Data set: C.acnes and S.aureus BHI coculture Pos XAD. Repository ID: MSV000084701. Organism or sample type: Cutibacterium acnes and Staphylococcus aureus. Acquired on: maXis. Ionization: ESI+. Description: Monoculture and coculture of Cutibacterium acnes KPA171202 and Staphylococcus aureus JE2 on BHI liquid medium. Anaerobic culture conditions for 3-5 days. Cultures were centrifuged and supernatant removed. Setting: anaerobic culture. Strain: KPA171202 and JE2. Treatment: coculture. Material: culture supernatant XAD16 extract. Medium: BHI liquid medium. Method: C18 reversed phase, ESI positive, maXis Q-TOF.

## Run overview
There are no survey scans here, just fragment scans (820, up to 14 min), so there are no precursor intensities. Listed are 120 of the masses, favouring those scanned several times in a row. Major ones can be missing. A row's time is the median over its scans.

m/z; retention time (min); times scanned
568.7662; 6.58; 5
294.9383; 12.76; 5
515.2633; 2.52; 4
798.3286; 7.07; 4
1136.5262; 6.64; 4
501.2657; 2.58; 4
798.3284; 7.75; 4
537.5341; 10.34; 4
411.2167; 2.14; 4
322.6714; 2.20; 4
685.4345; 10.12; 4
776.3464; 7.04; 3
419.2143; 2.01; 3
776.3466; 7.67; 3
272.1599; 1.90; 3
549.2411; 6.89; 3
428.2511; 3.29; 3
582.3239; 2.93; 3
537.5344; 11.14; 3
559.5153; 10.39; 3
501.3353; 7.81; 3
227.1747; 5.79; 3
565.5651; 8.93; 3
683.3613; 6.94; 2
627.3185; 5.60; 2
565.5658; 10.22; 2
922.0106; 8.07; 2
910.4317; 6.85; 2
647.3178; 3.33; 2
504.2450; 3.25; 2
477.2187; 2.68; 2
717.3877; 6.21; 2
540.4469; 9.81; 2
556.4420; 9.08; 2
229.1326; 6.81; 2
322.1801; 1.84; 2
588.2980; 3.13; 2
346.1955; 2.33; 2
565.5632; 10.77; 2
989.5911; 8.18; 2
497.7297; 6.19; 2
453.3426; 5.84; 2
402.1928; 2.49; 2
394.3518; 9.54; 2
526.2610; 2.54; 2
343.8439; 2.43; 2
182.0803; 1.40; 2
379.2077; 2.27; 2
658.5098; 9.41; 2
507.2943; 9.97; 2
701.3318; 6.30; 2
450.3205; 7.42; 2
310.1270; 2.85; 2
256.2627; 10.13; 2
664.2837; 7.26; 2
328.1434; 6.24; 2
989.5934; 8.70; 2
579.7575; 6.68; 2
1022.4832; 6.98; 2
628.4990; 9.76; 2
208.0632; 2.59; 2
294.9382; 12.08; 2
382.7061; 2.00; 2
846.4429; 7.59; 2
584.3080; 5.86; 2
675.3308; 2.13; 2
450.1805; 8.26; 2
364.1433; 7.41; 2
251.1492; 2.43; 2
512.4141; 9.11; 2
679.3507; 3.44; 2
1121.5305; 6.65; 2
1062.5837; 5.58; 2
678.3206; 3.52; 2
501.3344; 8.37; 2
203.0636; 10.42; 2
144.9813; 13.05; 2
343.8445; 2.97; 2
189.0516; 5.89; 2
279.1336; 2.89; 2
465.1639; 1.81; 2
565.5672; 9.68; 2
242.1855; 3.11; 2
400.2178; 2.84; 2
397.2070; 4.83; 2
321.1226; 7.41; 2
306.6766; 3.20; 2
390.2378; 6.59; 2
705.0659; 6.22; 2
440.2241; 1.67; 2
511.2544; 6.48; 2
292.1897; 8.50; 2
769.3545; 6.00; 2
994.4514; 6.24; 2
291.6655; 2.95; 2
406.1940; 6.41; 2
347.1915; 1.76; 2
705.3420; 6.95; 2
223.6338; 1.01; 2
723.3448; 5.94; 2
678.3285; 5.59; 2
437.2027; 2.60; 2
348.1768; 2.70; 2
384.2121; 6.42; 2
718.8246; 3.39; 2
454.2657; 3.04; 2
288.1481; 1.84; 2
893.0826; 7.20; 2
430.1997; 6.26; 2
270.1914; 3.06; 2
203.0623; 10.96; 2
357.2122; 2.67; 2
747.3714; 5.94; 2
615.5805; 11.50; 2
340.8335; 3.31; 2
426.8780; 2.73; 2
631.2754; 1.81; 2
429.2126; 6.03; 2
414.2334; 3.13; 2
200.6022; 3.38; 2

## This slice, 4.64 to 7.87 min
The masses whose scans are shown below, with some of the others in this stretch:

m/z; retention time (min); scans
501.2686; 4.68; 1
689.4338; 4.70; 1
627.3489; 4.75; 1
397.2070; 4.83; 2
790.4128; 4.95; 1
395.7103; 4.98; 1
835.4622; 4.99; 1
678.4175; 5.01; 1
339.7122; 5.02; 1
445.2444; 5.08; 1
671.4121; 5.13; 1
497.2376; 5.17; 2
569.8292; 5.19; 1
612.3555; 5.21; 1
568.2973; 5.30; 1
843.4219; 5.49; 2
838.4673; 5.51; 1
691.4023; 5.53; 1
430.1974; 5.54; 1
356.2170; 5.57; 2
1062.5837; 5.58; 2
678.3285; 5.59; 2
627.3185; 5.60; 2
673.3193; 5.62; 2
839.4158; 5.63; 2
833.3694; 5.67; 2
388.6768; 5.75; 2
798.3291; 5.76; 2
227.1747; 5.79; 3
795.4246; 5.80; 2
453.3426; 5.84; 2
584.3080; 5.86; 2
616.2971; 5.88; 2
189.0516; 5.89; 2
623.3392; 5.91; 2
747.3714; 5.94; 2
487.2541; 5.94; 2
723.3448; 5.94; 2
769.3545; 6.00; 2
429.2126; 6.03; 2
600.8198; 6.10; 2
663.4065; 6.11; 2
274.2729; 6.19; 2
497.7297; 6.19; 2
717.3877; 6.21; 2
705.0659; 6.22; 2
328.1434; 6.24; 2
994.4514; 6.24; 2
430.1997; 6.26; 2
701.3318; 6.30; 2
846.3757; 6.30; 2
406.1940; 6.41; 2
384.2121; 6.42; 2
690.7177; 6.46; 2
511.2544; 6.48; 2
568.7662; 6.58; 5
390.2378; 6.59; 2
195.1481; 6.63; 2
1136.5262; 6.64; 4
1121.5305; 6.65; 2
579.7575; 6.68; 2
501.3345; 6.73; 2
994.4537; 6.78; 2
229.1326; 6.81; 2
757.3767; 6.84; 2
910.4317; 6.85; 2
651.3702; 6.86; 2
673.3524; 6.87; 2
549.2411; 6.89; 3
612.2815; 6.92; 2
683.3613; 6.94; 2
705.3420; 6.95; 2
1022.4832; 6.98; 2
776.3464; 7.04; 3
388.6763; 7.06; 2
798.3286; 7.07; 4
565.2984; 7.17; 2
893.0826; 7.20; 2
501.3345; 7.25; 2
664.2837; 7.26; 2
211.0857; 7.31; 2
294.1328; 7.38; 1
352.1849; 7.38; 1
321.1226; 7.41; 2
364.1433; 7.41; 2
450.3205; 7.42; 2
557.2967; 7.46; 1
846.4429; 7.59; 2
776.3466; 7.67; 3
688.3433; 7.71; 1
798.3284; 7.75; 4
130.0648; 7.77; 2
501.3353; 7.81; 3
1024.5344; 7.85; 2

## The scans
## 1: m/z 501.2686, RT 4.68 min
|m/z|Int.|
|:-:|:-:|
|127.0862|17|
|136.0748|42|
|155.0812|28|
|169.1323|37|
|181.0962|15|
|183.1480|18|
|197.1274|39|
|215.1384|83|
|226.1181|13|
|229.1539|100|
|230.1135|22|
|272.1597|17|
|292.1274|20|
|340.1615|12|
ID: Small ions: 155.0812 C7H11N2O2+, 136.0748 C8H10NO+, 127.0862 C6H11N2O+. Formula: undetermined. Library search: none.

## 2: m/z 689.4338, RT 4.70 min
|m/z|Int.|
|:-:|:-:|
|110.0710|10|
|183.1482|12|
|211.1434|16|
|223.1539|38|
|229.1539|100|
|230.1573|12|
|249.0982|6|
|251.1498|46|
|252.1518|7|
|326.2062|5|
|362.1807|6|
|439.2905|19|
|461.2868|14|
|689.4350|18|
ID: [M+H]+ of C34H56N8O7; a weak lead is CC(C)CC(NC(=O)C1CCCN1C(=O)C(CC(C)C)NC(=O)C1CCCN1C(=O)C(CC(C)C)NC(=O)C(N)Cc1cnc[nH]1)C(=O)O or something close to it.
Chance of each structure for C34H56N8O7 [M+H]+:
0.31 CC(C)CC(NC(=O)C1CCCN1C(=O)C(CC(C)C)NC(=O)C1CCCN1C(=O)C(CC(C)C)NC(=O)C(N)Cc1cnc[nH]1)C(=O)O
0.04 CC(C)CC(N)C(=O)NC(Cc1cnc[nH]1)C(=O)NC(CC(C)C)C(=O)N1CCCC1C(=O)NC(CC(C)C)C(=O)N1CCCC1C(=O)O
0.65 other

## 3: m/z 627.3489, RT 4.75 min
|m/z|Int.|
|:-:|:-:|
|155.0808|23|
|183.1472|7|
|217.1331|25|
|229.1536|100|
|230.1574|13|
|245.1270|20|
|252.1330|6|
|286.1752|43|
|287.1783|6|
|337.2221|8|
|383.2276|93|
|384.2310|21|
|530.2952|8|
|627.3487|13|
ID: [M+H]+ of C32H46N6O7; probably Isoleucine, L-prolyl-phenylalanyl-prolylglycyl-prolyl-, CCC(C)C(NC(=O)C1CCCN1C(=O)CNC(=O)C1CCCN1C(=O)C(Cc1ccccc1)NC(=O)C1CCCN1)C(=O)O or a near isomer. Likely class: Polypeptides.

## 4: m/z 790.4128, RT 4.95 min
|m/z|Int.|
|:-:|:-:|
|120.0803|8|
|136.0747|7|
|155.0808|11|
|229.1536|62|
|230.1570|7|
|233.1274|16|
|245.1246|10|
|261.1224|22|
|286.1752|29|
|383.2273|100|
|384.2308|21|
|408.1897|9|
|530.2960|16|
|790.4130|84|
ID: [M+H]+ of C41H55N7O9; probably CCC(C)C(NC(=O)C1CCCN1C(=O)CNC(=O)C1CCCN1C(=O)C(Cc1ccccc1)NC(=O)C1CCCN1C(=O)C(N)Cc1ccc(O)cc1)C(=O)O or a near isomer.

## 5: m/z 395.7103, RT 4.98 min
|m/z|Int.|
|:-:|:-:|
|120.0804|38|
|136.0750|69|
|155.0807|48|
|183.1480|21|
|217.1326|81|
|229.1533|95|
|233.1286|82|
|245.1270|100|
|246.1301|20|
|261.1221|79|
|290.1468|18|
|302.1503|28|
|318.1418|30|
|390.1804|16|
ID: Small ions: 155.0807 C7H11N2O2+, 136.0750 C8H10NO+, 120.0804 C8H10N+. Formula: undetermined. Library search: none.

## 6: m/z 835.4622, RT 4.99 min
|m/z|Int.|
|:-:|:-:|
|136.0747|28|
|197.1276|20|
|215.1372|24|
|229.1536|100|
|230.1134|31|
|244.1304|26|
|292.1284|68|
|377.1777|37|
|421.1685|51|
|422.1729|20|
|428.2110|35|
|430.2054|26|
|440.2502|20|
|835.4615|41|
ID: Small ions: 136.0747 C8H10NO+. Formula: undetermined. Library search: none.

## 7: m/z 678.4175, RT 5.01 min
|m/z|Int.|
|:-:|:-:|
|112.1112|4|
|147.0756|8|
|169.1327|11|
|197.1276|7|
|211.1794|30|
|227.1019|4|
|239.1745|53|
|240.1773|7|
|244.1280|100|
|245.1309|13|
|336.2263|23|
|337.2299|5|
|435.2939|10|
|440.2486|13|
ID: Ion formula probably C33H56N7O8+.

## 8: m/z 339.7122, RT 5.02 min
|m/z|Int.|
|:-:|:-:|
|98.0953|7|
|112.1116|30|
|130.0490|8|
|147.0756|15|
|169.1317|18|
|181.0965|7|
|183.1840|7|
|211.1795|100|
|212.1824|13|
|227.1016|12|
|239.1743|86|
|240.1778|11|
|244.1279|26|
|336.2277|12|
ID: Small ions: 130.0490 C5H8NO3+, 112.1116 C7H14N+. Formula: undetermined. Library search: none.

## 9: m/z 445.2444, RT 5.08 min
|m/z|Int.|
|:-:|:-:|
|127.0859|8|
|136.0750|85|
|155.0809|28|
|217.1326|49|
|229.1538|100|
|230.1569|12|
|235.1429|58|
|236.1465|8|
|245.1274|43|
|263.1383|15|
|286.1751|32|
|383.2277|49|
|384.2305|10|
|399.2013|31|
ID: Mass differences fit C2H6O to 399.2013. Small ions: 155.0809 C7H11N2O2+, 136.0750 C8H10NO+, 127.0859 C6H11N2O+. Formula: undetermined. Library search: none.

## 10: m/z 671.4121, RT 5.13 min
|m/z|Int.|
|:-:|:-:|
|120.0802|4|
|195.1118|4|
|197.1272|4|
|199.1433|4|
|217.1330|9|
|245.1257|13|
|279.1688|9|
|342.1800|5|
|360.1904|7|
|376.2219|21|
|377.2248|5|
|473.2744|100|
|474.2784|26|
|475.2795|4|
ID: [M+H]+ of C35H54N6O7; a weak lead is CC(C)CC(NC(=O)C(Cc1ccccc1)NC(=O)C1CCCN1C(=O)C1CCCN1C(=O)C(NC(=O)C(N)C(C)C)C(C)C)C(=O)O or something close to it. Likely class: Polypeptides.

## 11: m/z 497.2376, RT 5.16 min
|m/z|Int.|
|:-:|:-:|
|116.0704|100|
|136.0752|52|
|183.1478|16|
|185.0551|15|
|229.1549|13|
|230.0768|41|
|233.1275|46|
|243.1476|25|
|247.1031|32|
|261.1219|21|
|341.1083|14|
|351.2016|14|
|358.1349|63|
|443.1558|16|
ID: Small ions: 136.0752 C8H10NO+, 116.0704 C5H10NO2+. Formula: undetermined. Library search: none.

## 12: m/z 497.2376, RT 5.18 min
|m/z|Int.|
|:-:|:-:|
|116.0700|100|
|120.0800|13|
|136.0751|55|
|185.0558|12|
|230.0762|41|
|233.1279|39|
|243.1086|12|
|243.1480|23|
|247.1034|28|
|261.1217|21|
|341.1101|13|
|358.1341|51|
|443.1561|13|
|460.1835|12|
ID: Small ions: 136.0751 C8H10NO+, 120.0800 C8H10N+, 116.0700 C5H10NO2+. Formula: undetermined. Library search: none.

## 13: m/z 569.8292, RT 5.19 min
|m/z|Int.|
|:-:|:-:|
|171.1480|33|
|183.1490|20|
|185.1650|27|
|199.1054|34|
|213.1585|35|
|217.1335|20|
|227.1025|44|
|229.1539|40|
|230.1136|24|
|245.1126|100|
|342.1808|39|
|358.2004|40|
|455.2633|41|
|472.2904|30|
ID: Formula: undetermined. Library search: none.

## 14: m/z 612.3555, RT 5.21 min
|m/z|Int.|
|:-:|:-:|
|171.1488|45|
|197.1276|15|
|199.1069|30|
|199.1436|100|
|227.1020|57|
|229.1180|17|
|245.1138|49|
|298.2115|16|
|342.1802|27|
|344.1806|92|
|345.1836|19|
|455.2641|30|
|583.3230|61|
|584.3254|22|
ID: Small ions: 171.1488 C9H19N2O+. Formula: undetermined. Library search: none.

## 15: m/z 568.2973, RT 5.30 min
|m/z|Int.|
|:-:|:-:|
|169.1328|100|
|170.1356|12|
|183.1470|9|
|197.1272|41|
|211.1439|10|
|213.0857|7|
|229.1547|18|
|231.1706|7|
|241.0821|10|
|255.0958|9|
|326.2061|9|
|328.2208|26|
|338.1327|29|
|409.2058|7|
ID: Ion C26H42N5O9+, likely [M+H]+ of C26H41N5O9; structure open. Likely class: Polypeptides.

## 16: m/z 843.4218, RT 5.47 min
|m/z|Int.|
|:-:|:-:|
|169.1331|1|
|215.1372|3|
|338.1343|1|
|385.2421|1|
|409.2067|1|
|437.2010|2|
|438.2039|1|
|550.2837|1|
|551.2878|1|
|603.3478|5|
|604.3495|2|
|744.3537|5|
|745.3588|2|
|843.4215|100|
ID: Ion C38H60N8NaO12+, likely [M+Na]+ of C38H60N8O12; structure open. This ion alone may not settle the call.

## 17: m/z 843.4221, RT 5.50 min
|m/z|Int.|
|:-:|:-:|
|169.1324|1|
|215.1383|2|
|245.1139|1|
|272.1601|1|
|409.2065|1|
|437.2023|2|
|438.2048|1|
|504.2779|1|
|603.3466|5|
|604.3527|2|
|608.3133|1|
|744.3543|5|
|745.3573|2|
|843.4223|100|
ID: Ion C38H60N8NaO12+, likely [M+Na]+ of C38H60N8O12; structure open. This ion alone may not settle the call.

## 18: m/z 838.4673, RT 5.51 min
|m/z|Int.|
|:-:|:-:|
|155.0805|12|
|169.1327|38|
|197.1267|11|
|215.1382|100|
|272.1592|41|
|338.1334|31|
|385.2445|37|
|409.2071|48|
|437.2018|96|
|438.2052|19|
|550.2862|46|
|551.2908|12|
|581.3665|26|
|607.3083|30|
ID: Elutes with scan 16, and together they fit one molecule, C38H60N8O12, as [M+Na]+ there and [M+NH4]+ here. Without that clue: Small ions: 169.1327 C9H17N2O+, 155.0805 C7H11N2O2+. Formula: undetermined. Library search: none.

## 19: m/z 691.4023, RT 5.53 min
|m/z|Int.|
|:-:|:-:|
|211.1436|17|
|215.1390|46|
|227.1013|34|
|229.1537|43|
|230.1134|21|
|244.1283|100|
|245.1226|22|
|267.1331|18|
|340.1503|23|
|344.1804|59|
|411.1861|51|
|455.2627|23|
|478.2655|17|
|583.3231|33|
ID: Formula: undetermined. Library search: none.

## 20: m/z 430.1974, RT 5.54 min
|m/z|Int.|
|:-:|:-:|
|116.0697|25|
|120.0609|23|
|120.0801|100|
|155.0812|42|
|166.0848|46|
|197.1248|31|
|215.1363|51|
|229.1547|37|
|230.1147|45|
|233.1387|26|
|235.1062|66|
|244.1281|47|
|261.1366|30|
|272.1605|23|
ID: Small ions: 155.0812 C7H11N2O2+, 120.0801 C8H10N+, 116.0697 C5H10NO2+. Formula: undetermined. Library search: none.

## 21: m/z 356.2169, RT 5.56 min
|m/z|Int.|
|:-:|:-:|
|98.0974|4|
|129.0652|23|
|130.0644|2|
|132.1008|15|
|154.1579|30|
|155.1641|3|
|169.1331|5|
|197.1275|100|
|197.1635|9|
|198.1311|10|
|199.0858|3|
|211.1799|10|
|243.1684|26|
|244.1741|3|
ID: Ion formula probably C17H30N3O5+.

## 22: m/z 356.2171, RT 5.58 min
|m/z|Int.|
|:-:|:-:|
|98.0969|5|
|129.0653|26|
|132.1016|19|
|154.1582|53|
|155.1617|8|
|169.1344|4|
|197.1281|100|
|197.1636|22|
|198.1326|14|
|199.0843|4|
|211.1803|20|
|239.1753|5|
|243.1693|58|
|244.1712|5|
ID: Ion formula probably C17H30N3O5+.

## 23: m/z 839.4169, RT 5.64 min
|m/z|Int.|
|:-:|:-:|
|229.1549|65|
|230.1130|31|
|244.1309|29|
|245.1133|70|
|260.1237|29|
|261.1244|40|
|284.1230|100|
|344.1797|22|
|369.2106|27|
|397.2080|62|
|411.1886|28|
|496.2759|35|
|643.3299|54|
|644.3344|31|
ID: Formula: undetermined. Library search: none.

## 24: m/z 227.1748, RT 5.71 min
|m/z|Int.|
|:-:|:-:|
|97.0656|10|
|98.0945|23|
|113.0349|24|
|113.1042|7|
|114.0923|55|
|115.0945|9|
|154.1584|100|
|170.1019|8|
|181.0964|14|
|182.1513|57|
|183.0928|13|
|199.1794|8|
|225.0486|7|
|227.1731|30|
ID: Ion formula probably C12H23N2O2+. This spectrum alone may not be enough to confirm it.

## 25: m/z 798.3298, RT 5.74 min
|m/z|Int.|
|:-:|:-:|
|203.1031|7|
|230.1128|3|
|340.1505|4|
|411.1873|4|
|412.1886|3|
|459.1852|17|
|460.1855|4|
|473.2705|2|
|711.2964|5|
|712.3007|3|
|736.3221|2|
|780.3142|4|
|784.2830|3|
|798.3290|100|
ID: Ion formula probably C35H49N7NaO13+.

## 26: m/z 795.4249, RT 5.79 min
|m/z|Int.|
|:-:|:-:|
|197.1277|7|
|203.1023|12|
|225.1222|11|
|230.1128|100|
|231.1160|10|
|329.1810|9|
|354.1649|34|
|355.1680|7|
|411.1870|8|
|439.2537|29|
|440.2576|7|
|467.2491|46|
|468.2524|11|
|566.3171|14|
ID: Ion C36H59N8O12+, likely [M+H]+ of C36H58N8O12; structure open.
Chance of each structure for C36H58N8O12 [M+H]+:
0.08 CCC(C)C(NC(=O)C(CCC(=O)O)NC(=O)C(CC(C)C)NC(=O)C1CCC(=O)N1)C(=O)NC(C(=O)N1CCCC1C(=O)NC(CC(N)=O)C(=O)O)C(C)C (in silico)
0.03 CCC(C)C(NC(=O)C1CCC(=O)N1)C(=O)NC(CCC(=O)O)C(=O)NC(C(=O)NC(C(=O)N1CCCC1C(=O)NC(CC(N)=O)C(=O)O)C(C)C)C(C)CC (in silico)
0.89 other

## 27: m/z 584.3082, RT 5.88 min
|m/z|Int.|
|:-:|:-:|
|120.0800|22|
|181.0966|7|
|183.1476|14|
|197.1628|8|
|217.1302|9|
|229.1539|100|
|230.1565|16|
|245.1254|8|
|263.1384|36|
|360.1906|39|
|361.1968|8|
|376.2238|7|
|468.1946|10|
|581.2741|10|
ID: Ion formula probably C30H42N5O7+.

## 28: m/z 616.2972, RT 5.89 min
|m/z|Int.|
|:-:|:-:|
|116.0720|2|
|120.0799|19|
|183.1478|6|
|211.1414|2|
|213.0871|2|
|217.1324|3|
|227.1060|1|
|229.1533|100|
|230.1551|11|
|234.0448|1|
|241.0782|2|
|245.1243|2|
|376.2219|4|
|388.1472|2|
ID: Ion C30H42N5O9+, likely [M+H]+ of C30H41N5O9; structure open.
Chance of each structure for C30H41N5O9 [M+H]+:
0.07 CCC(C)C(NC(=O)C1CCCN1C(=O)C(Cc1ccccc1)NC(=O)C(CCC(=O)O)NC(=O)C1CCC(=O)N1)C(=O)O (in silico)
0.04 CC(C)CC(NC(=O)C1CCCN1C(=O)C(Cc1ccccc1)NC(=O)C(CCC(=O)O)NC(=O)C1CCC(=O)N1)C(=O)O (in silico)
0.89 other

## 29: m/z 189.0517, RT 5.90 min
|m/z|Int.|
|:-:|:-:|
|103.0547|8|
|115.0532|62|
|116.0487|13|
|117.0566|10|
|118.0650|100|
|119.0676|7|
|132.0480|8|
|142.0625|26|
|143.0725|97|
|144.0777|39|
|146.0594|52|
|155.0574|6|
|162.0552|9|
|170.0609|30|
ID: Small ions: 116.0487 C8H6N+, 115.0532 C9H7+. Formula: undetermined. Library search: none.

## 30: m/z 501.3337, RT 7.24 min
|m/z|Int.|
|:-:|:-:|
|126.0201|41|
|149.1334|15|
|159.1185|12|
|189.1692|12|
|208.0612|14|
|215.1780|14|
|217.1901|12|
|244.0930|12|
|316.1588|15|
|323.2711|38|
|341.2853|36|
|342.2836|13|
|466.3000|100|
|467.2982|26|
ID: Composition C26H49N2O5S+; not identified further.

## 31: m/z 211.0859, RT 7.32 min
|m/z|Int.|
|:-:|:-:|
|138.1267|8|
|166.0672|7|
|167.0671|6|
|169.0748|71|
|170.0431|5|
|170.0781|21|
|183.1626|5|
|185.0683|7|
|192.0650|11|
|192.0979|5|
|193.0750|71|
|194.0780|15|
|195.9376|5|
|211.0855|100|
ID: Mass differences fit H2O to 193.0750, C2H2O to 169.0748. Tentatively 1-acetyl beta carboline, CC(=O)c1nccc2c1[nH]c1ccccc12 (C13H10N2O, [M+H]+). A better scan would help confirm this.
Chance of each structure for C13H10N2O [M+H]+:
0.69 1-acetyl beta carboline, CC(=O)c1nccc2c1[nH]c1ccccc12
0.04 1-(9H-pyrido[3,4-b]indol-4-yl)ethanone, CC(=O)c1cncc2[nH]c3ccccc3c12
0.27 other

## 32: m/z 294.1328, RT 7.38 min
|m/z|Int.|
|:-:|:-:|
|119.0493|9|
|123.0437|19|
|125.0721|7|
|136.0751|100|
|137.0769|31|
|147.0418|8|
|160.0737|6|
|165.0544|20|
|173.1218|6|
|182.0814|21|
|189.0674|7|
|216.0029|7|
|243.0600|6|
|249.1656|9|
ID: Ion C15H20NO5+, likely [M+H]+ of C15H19NO5; structure open. Likely class: Carboxylic acids and derivatives.
Chance of each structure for C15H19NO5 [M+H]+:
0.12 CC(=O)CCCC(=O)NC(Cc1ccc(O)cc1)C(=O)O (in silico)
0.88 other

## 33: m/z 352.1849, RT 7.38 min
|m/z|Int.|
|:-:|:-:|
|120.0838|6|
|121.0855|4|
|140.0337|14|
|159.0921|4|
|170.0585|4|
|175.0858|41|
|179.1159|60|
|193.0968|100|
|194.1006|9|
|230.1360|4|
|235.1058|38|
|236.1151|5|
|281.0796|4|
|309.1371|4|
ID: Ion formula probably C17H26N3O5+.

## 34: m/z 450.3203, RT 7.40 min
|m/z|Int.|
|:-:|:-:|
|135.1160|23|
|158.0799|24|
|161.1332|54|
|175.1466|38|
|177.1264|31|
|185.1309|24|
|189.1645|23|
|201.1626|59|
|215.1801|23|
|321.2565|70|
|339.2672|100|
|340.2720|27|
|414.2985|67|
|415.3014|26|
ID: Mass differences fit 2 H2O to 414.2985. Tentatively Glycoursodeoxycholic acid, CC(CCC(=O)NCC(=O)O)C1CCC2C3C(O)CC4CC(O)CCC4(C)C3CCC12C (C26H43NO5, [M+H]+). Likely class: Steroids and steroid derivatives.
Chance of each structure for C26H43NO5 [M+H]+:
0.65 Glycoursodeoxycholic acid, CC(CCC(=O)NCC(=O)O)C1CCC2C3C(O)CC4CC(O)CCC4(C)C3CCC12C
0.03 glycodeoxycholic acid, CC(CCC(=O)NCC(=O)O)C1CCC2C3CCC4CC(O)CCC4(C)C3CC(O)C12C
0.32 other

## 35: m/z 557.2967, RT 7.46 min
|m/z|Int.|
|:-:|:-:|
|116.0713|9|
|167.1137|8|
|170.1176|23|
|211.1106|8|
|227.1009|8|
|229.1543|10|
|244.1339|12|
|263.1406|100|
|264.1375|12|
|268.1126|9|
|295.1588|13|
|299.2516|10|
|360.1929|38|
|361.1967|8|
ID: Ion C29H41N4O7+, likely [M+H]+ of C29H40N4O7; structure open. A better scan would help confirm this.

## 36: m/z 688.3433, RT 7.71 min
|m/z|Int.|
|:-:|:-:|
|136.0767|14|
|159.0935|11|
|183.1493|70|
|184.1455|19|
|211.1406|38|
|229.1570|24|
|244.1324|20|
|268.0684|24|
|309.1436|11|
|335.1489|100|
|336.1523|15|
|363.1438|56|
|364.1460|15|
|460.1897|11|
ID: Ion formula probably C36H46N7O7+.

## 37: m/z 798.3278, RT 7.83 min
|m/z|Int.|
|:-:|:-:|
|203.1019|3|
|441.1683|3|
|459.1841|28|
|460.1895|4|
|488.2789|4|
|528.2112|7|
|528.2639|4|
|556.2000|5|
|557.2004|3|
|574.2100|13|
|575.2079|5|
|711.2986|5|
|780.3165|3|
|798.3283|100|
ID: Ion formula probably C35H49N7NaO13+. This ion alone may not settle the call.

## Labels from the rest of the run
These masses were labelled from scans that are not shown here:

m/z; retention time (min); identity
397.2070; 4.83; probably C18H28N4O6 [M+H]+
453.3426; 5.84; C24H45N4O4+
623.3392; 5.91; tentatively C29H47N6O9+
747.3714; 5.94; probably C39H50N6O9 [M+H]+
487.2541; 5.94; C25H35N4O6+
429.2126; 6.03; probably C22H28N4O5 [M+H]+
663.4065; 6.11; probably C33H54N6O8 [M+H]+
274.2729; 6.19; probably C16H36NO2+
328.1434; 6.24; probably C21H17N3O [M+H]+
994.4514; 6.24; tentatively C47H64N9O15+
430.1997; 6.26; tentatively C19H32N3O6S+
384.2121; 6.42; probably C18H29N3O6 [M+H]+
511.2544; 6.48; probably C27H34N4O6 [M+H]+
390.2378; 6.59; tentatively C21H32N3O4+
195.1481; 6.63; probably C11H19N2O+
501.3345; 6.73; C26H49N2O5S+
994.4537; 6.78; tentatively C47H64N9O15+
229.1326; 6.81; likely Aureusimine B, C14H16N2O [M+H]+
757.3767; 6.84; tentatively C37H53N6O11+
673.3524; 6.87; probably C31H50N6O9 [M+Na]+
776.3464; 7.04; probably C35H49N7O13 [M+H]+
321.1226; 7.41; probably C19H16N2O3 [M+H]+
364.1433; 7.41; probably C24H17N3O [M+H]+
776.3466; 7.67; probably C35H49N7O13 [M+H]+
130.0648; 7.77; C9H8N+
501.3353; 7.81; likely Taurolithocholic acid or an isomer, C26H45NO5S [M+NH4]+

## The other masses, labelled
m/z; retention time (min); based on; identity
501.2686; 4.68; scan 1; no label
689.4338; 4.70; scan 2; tentatively CC(C)CC(NC(=O)C1CCCN1C(=O)C(CC(C)C)NC(=O)C1CCCN1C(=O)C(CC(C)C)NC(=O)C(N)Cc1cnc[nH]1)C(=O)O or an isomer, C34H56N8O7 [M+H]+
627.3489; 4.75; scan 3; likely Isoleucine, L-prolyl-phenylalanyl-prolylglycyl-prolyl- or an isomer, C32H46N6O7 [M+H]+
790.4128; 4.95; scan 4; likely CCC(C)C(NC(=O)C1CCCN1C(=O)CNC(=O)C1CCCN1C(=O)C(Cc1ccccc1)NC(=O)C1CCCN1C(=O)C(N)Cc1ccc(O)cc1)C(=O)O or an isomer, C41H55N7O9 [M+H]+
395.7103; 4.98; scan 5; no label
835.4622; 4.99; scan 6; no label
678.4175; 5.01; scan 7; tentatively C33H56N7O8+
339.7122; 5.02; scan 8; no label
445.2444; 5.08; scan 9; no label
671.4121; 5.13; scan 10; tentatively CC(C)CC(NC(=O)C(Cc1ccccc1)NC(=O)C1CCCN1C(=O)C1CCCN1C(=O)C(NC(=O)C(N)C(C)C)C(C)C)C(=O)O or an isomer, C35H54N6O7 [M+H]+
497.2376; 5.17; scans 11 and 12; no label
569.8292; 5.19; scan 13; no label
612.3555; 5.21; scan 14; no label
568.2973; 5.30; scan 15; probably C26H41N5O9 [M+H]+
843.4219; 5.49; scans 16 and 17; probably C38H60N8O12 [M+Na]+
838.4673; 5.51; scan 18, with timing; probably [M+NH4]+ of the molecule that gives 843.4219 (C38H60N8O12)
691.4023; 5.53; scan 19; no label
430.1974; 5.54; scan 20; no label
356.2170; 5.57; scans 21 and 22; tentatively C17H30N3O5+
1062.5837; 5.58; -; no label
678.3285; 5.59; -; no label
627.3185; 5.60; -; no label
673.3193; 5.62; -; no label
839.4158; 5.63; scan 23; no label
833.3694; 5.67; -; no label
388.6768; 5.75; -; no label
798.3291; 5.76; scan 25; tentatively C35H49N7NaO13+
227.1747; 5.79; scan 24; tentatively C12H23N2O2+
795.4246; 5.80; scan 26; probably C36H58N8O12 [M+H]+
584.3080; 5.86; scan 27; tentatively C30H42N5O7+
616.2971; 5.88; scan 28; probably C30H41N5O9 [M+H]+
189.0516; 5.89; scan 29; no label
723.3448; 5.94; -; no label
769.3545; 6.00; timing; probably [M+Na]+ of the molecule that gives 747.3714 (C39H50N6O9)
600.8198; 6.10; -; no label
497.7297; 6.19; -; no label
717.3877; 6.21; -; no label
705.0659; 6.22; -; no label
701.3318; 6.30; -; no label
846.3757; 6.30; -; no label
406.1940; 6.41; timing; probably [M+Na]+ of the molecule that gives 384.2121 (C18H29N3O6)
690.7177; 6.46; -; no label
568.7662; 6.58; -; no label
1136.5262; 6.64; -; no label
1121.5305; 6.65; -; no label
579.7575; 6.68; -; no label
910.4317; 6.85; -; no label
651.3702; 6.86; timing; probably [M+H]+ of the molecule that gives 673.3524 (C31H50N6O9)
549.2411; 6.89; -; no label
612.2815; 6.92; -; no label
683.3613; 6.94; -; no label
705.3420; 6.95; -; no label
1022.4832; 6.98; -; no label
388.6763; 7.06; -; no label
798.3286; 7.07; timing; probably [M+Na]+ of the molecule that gives 776.3464 (C35H49N7O13)
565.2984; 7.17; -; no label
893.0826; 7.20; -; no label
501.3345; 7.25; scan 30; probably C26H49N2O5S+
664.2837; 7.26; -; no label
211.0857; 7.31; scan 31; tentatively 1-acetyl beta carboline, C13H10N2O [M+H]+
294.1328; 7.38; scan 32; probably C15H19NO5 [M+H]+
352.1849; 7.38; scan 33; tentatively C17H26N3O5+
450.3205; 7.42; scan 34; tentatively Glycoursodeoxycholic acid, C26H43NO5 [M+H]+
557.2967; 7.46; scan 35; probably C29H40N4O7 [M+H]+
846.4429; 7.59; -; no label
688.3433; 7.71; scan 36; tentatively C36H46N7O7+
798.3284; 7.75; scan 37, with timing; probably [M+Na]+ of the molecule that gives 776.3466 (C35H49N7O13)
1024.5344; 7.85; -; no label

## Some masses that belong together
- At 5.49 min, 2 masses probably come from one molecule, C38H60N8O12: 843.4219 [M+Na]+ and 838.4673 [M+NH4]+.
- At 5.94 min, 2 masses probably come from one molecule, C39H50N6O9: 747.3714 [M+H]+ and 769.3545 [M+Na]+.
- At 6.42 min, 2 masses probably come from one molecule, C18H29N3O6: 384.2121 [M+H]+ and 406.1940 [M+Na]+.
- At 6.87 min, 2 masses probably come from one molecule, C31H50N6O9: 673.3524 [M+Na]+ and 651.3702 [M+H]+.
- At 7.04 min, 2 masses probably come from one molecule, C35H49N7O13: 776.3464 [M+H]+ and 798.3286 [M+Na]+.
- At 7.67 min, 2 masses probably come from one molecule, C35H49N7O13: 776.3466 [M+H]+ and 798.3284 [M+Na]+.